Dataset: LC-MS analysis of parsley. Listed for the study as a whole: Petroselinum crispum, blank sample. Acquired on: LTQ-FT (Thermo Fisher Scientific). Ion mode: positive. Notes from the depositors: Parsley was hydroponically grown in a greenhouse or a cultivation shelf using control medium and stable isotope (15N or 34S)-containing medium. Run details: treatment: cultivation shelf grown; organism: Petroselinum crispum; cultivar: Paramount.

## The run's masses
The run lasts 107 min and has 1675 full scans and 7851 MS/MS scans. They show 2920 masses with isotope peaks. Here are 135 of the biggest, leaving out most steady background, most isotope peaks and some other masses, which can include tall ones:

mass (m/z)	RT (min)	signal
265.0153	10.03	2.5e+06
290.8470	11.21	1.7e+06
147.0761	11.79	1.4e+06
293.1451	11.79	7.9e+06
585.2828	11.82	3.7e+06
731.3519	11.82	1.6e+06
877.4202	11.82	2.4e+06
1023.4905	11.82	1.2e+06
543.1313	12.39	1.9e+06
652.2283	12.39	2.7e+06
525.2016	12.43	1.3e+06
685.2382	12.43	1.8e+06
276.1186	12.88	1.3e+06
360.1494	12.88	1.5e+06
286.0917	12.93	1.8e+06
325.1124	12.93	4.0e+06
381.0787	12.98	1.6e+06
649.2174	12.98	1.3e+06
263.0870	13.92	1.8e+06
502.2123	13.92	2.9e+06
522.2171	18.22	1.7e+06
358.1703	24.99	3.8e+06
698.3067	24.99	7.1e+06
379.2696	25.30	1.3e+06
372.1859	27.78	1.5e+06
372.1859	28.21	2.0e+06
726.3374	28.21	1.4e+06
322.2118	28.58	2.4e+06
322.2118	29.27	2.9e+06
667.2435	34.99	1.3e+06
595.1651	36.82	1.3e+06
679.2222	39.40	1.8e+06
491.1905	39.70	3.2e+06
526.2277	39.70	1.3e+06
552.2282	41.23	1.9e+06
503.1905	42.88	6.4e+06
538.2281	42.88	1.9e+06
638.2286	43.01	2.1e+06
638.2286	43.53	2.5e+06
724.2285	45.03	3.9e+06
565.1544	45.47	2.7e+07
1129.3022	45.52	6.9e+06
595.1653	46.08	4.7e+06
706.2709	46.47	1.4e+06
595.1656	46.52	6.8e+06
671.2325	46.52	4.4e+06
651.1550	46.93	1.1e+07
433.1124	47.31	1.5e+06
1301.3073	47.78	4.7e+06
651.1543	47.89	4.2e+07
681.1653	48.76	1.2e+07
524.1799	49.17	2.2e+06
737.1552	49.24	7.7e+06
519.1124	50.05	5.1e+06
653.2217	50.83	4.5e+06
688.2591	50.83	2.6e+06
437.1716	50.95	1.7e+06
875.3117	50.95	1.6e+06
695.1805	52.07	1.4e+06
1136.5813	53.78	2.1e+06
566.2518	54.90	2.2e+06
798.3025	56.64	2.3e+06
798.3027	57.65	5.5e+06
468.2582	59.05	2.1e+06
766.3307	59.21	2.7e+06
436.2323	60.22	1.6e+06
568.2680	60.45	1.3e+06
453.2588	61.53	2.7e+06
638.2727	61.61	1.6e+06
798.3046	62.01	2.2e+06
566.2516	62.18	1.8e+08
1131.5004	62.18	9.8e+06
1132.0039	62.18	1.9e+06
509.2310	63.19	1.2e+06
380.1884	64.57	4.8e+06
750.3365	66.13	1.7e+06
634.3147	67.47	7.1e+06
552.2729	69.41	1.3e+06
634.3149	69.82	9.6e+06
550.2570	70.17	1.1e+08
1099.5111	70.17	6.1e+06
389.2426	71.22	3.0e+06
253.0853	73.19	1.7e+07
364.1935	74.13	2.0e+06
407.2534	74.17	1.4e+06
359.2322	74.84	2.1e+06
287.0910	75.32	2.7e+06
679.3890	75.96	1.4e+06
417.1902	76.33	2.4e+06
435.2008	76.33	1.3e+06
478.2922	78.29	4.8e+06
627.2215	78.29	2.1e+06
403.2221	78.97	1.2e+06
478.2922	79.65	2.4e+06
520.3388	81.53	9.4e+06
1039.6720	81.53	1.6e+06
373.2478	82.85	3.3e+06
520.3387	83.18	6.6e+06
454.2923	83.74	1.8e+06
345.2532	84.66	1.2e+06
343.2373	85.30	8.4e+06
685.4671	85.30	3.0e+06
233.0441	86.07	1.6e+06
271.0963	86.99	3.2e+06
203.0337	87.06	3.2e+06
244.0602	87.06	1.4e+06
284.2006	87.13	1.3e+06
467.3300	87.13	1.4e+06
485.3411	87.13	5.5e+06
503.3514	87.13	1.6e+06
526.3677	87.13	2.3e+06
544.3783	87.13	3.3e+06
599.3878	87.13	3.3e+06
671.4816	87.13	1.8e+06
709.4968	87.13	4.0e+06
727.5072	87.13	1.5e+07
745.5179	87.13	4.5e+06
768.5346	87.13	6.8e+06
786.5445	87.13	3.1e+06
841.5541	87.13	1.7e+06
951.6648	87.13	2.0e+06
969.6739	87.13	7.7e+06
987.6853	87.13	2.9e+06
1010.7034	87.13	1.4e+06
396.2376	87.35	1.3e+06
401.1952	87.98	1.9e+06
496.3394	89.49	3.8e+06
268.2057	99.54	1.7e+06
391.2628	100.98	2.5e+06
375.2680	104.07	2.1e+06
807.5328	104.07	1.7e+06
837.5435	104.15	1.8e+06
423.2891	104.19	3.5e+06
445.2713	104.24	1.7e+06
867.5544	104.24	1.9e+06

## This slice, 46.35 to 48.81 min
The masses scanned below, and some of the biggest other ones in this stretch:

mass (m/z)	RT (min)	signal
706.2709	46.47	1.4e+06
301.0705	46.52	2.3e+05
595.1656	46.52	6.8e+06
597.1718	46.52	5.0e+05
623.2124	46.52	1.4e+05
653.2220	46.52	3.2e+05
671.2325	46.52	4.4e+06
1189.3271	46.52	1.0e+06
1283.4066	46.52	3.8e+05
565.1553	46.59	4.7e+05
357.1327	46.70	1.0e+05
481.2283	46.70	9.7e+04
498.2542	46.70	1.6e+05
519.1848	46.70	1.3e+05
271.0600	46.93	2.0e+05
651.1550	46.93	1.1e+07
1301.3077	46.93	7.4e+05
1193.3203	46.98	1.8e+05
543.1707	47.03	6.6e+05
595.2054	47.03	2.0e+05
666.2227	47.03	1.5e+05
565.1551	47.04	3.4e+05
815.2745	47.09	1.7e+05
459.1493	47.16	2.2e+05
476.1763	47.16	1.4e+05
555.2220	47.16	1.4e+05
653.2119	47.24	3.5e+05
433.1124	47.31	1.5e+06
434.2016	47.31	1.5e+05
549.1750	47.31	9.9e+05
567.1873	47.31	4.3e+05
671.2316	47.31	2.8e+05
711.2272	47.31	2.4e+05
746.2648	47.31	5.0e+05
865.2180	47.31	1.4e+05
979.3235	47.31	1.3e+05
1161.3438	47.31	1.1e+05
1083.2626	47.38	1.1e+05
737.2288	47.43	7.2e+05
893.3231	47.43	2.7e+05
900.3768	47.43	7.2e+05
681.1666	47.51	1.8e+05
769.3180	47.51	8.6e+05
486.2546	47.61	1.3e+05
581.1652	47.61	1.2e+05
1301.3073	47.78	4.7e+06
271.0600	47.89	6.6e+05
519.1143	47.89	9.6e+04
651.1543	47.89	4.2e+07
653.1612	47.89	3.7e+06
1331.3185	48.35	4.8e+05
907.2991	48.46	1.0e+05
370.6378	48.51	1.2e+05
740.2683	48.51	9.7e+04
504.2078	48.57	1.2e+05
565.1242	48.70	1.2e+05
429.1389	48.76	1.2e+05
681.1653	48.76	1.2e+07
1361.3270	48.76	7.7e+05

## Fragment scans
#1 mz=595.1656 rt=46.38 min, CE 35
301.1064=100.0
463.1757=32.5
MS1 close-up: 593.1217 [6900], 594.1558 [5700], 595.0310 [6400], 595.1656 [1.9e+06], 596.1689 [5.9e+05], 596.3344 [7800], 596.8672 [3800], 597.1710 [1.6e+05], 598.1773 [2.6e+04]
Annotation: Ion formula probably C27H31O15+. This scan alone may not settle the call.
Assigned peaks: 301.1064 = C17H17O5+

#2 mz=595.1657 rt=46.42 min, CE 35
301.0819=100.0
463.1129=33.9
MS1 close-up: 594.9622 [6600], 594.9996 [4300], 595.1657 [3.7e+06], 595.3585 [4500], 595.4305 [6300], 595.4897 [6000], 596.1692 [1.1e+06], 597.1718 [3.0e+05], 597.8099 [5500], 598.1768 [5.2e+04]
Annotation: Ion formula probably C27H31O15+. This scan alone may not settle the call. Much of the strong signal is not assigned to this ion.

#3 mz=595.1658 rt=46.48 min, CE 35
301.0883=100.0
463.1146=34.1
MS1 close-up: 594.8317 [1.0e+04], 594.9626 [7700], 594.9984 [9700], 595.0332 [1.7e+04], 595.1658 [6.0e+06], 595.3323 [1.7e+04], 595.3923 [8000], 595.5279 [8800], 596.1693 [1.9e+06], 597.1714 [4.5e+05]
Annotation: Composition C27H31O15+; not identified further. This scan alone may not settle the call.

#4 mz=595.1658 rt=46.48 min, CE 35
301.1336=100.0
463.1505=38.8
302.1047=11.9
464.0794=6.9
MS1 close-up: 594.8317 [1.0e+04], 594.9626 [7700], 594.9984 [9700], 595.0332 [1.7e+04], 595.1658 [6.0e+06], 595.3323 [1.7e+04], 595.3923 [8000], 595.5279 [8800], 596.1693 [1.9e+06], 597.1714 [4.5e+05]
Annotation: Ion formula probably C27H31O15+. This scan alone may not settle the call. Much of the strong signal is not assigned to this ion.

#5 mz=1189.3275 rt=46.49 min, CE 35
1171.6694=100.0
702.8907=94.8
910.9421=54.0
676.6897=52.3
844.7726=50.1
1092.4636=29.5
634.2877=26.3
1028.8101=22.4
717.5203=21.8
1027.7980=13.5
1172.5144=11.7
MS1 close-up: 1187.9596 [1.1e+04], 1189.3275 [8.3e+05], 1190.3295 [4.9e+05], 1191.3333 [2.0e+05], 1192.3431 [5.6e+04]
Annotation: Ion formula probably C54H61O30+. This scan alone may not settle the call. Much of the strong signal is not assigned to this ion.

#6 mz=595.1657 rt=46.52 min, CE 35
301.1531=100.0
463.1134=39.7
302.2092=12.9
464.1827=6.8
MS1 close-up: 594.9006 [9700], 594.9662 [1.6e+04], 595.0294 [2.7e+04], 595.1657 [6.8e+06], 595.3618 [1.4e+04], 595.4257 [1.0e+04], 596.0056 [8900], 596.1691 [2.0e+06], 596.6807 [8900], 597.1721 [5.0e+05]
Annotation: Composition C27H31O15+; not identified further. This scan alone may not settle the call. Much of the strong signal is not assigned to this ion.

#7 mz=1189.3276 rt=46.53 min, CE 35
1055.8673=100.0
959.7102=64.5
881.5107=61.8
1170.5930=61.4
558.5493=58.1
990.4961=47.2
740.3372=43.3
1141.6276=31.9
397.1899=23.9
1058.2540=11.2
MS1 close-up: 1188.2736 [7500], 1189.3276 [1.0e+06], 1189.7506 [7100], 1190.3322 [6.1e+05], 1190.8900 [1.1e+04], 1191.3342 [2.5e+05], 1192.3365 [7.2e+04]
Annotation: Ion formula probably C54H61O30+. This scan alone may not settle the call. Much of the strong signal is not assigned to this ion.

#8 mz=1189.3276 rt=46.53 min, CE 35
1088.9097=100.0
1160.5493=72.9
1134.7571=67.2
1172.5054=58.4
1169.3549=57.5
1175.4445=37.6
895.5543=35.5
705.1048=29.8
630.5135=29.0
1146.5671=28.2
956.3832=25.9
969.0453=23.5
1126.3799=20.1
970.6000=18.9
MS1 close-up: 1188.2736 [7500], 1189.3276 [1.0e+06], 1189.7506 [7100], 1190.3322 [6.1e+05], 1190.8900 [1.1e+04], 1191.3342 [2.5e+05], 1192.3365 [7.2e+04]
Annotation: Ion formula probably C54H61O30+. This scan alone may not settle the call. Much of the strong signal is not assigned to this ion.

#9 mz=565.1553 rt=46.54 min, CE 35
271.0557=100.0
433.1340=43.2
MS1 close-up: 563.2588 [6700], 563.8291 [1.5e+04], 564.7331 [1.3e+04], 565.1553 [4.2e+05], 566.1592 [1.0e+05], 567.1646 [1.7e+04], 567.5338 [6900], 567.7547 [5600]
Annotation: Ion formula probably C26H29O14+. This scan alone may not settle the call.

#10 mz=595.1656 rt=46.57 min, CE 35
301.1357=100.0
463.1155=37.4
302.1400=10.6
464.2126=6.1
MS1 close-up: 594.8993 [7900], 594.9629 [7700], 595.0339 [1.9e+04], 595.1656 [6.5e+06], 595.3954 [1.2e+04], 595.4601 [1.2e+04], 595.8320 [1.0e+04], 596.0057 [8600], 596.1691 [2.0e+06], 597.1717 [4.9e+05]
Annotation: Ion formula probably C27H31O15+. This scan alone may not settle the call. Much of the strong signal is not assigned to this ion.

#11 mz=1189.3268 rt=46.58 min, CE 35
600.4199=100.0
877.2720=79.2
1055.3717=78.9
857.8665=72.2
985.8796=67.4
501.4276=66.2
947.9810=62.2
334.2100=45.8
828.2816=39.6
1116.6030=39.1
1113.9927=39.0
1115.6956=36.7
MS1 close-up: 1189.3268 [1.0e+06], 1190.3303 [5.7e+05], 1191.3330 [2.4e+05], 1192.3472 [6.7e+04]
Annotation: Ion formula probably C54H61O30+. This scan alone may not settle the call. Much of the strong signal is not assigned to this ion.

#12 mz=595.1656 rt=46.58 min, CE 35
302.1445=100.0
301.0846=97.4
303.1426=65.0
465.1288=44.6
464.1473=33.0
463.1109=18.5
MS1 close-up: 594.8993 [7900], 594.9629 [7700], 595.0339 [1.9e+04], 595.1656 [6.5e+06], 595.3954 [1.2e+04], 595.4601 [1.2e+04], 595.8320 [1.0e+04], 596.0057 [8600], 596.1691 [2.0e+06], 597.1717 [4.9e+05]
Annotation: Ion formula probably C27H31O15+. This scan alone may not settle the call.
Assigned peaks: 301.0846 = C20H13O3+ | 303.1426 = C14H23O7+ | 464.1473 = C26H24O8+•

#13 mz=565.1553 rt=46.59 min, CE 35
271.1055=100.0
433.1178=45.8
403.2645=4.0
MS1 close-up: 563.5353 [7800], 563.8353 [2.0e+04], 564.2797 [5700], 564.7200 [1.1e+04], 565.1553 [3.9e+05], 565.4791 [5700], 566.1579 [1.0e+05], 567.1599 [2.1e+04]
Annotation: Ion formula probably C26H29O14+. This scan alone may not settle the call. Much of the strong signal is not assigned to this ion.

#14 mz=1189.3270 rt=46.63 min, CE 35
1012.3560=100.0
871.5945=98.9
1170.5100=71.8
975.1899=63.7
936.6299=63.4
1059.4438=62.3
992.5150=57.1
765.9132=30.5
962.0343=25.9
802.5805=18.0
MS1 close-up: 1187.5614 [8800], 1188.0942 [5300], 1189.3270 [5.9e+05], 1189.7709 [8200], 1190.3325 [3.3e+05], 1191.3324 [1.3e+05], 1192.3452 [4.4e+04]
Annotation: Ion formula probably C54H61O30+. This scan alone may not settle the call. Much of the strong signal is not assigned to this ion.

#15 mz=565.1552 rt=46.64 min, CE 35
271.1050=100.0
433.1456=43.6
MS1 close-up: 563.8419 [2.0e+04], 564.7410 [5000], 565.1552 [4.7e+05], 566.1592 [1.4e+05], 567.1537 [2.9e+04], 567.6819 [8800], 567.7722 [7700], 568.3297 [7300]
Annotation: Ion formula probably C26H29O14+. This scan alone may not settle the call.

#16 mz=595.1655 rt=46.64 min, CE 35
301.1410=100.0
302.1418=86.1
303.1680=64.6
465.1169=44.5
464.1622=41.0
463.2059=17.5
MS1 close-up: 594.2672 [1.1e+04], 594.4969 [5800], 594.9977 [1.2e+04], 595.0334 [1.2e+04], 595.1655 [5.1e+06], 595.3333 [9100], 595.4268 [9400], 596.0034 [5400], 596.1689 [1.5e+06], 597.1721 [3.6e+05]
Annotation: Ion formula probably C27H31O15+. This scan alone may not settle the call. Much of the strong signal is not assigned to this ion.

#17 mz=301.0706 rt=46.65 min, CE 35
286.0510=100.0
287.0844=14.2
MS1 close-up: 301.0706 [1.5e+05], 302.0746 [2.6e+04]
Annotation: Ion formula probably C16H13O6+. Much of the strong signal is not assigned to this ion.

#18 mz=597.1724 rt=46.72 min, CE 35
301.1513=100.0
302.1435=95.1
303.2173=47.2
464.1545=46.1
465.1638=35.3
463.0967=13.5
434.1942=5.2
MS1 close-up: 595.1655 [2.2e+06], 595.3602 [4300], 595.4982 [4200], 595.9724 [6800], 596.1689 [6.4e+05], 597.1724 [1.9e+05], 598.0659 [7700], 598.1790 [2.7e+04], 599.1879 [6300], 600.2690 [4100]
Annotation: Ion formula probably C27H31O15+. The selected precursor is its M+2 isotope peak.

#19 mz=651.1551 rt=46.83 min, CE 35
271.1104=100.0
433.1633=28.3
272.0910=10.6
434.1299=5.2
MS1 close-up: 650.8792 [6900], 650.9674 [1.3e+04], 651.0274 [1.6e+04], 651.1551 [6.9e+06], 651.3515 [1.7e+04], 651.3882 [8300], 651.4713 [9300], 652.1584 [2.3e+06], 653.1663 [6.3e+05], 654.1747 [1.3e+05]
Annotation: Ion formula probably C29H31O17+. This scan alone may not settle the call.

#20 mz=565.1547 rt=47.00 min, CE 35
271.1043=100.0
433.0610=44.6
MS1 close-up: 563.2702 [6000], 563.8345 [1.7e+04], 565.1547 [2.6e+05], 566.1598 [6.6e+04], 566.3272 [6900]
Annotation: Ion formula probably C26H29O14+. This scan alone may not settle the call.

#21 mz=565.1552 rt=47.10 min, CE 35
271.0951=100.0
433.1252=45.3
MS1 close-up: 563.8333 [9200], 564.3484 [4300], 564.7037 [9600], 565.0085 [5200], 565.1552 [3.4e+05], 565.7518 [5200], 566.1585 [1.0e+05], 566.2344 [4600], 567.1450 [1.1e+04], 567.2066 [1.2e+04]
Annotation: Ion formula probably C26H29O14+. This scan alone may not settle the call.

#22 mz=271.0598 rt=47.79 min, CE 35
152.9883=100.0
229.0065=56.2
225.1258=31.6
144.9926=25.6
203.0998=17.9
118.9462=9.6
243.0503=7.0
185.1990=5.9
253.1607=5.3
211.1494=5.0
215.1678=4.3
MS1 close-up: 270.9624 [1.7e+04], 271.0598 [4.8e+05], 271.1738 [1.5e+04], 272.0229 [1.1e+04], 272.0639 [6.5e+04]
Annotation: Ion formula probably C15H11O5+. This scan alone may not settle the call. Much of the strong signal is not assigned to this ion.

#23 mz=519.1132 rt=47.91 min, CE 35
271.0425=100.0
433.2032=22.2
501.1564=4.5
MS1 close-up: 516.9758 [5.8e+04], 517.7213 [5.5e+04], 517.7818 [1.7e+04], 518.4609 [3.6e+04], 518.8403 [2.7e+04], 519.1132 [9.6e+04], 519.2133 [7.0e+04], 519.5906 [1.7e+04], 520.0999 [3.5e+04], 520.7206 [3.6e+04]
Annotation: Ion formula probably C24H23O13+. This scan alone may not settle the call. The spectrum may be mixed.

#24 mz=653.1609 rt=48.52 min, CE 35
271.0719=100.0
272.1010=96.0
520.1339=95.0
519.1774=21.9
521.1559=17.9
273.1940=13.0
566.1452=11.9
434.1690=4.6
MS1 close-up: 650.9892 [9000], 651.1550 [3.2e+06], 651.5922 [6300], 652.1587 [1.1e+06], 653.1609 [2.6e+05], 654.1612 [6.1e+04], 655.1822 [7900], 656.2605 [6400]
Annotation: Ion formula probably C29H31O17+. The selected precursor is its M+2 isotope peak.

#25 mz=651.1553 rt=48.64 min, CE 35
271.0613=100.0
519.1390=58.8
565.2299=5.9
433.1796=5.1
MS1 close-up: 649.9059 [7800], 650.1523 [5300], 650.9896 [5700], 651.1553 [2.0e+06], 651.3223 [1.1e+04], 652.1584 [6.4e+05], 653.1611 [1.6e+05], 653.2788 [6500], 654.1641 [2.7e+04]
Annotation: Composition C29H31O17+; not identified further. This scan alone may not settle the call.
Assigned peaks: 271.0613 = C15H11O5+

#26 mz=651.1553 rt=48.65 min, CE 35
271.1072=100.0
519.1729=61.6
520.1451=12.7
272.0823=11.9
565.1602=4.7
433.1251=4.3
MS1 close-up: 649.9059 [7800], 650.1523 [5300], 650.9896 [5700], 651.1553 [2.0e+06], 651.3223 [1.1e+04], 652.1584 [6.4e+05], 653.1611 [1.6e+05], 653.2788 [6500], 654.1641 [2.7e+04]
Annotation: Composition C29H31O17+; not identified further. This scan alone may not settle the call. Much of the strong signal is not assigned to this ion.

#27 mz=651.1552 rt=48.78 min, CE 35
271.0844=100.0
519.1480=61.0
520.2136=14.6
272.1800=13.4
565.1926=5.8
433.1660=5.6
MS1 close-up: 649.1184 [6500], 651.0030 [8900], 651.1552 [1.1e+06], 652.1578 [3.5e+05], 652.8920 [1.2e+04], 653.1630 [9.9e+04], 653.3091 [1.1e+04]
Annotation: Formula C32H31F3N2O5S ([M+K]+), rings plus double bonds: 17. No structure assigned.
Assigned peaks: 272.1800 = C18H23FN+

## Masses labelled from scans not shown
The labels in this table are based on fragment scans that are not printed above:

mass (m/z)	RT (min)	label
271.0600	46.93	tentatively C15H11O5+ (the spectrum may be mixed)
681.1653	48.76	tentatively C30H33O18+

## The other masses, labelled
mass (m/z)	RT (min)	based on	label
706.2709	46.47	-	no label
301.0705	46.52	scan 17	tentatively C16H13O6+ (the spectrum may be mixed)
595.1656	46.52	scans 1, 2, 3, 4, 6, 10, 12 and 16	tentatively C27H31O15+
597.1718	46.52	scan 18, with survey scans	probably an isotope peak of 595.1656
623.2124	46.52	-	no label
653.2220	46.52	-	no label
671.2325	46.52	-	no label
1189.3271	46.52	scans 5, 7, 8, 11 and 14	tentatively C54H61O30+ (the spectrum may be mixed)
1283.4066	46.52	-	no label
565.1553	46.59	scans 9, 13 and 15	tentatively C26H29O14+
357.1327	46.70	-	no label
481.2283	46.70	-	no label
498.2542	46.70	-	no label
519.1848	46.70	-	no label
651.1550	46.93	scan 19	tentatively C29H31O17+
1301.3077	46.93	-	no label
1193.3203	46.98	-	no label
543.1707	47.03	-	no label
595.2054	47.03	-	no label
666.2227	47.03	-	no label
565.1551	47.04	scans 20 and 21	tentatively C26H29O14+
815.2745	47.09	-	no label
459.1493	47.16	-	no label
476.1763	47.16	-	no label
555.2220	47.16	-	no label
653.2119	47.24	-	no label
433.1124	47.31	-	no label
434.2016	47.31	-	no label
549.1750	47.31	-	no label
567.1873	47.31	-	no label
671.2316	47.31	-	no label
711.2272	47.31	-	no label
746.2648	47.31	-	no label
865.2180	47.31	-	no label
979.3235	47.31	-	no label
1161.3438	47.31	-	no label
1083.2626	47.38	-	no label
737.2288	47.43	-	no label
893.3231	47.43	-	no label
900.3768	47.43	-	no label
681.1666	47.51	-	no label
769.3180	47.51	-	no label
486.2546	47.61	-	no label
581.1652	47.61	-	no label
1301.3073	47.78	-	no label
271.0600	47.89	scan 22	tentatively C15H11O5+ (the spectrum may be mixed)
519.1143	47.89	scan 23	tentatively C24H23O13+ (the spectrum may be mixed)
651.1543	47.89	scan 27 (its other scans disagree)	probably C32H31F3N2O5S [M+K]+
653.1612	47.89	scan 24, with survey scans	probably an isotope peak of 651.1543
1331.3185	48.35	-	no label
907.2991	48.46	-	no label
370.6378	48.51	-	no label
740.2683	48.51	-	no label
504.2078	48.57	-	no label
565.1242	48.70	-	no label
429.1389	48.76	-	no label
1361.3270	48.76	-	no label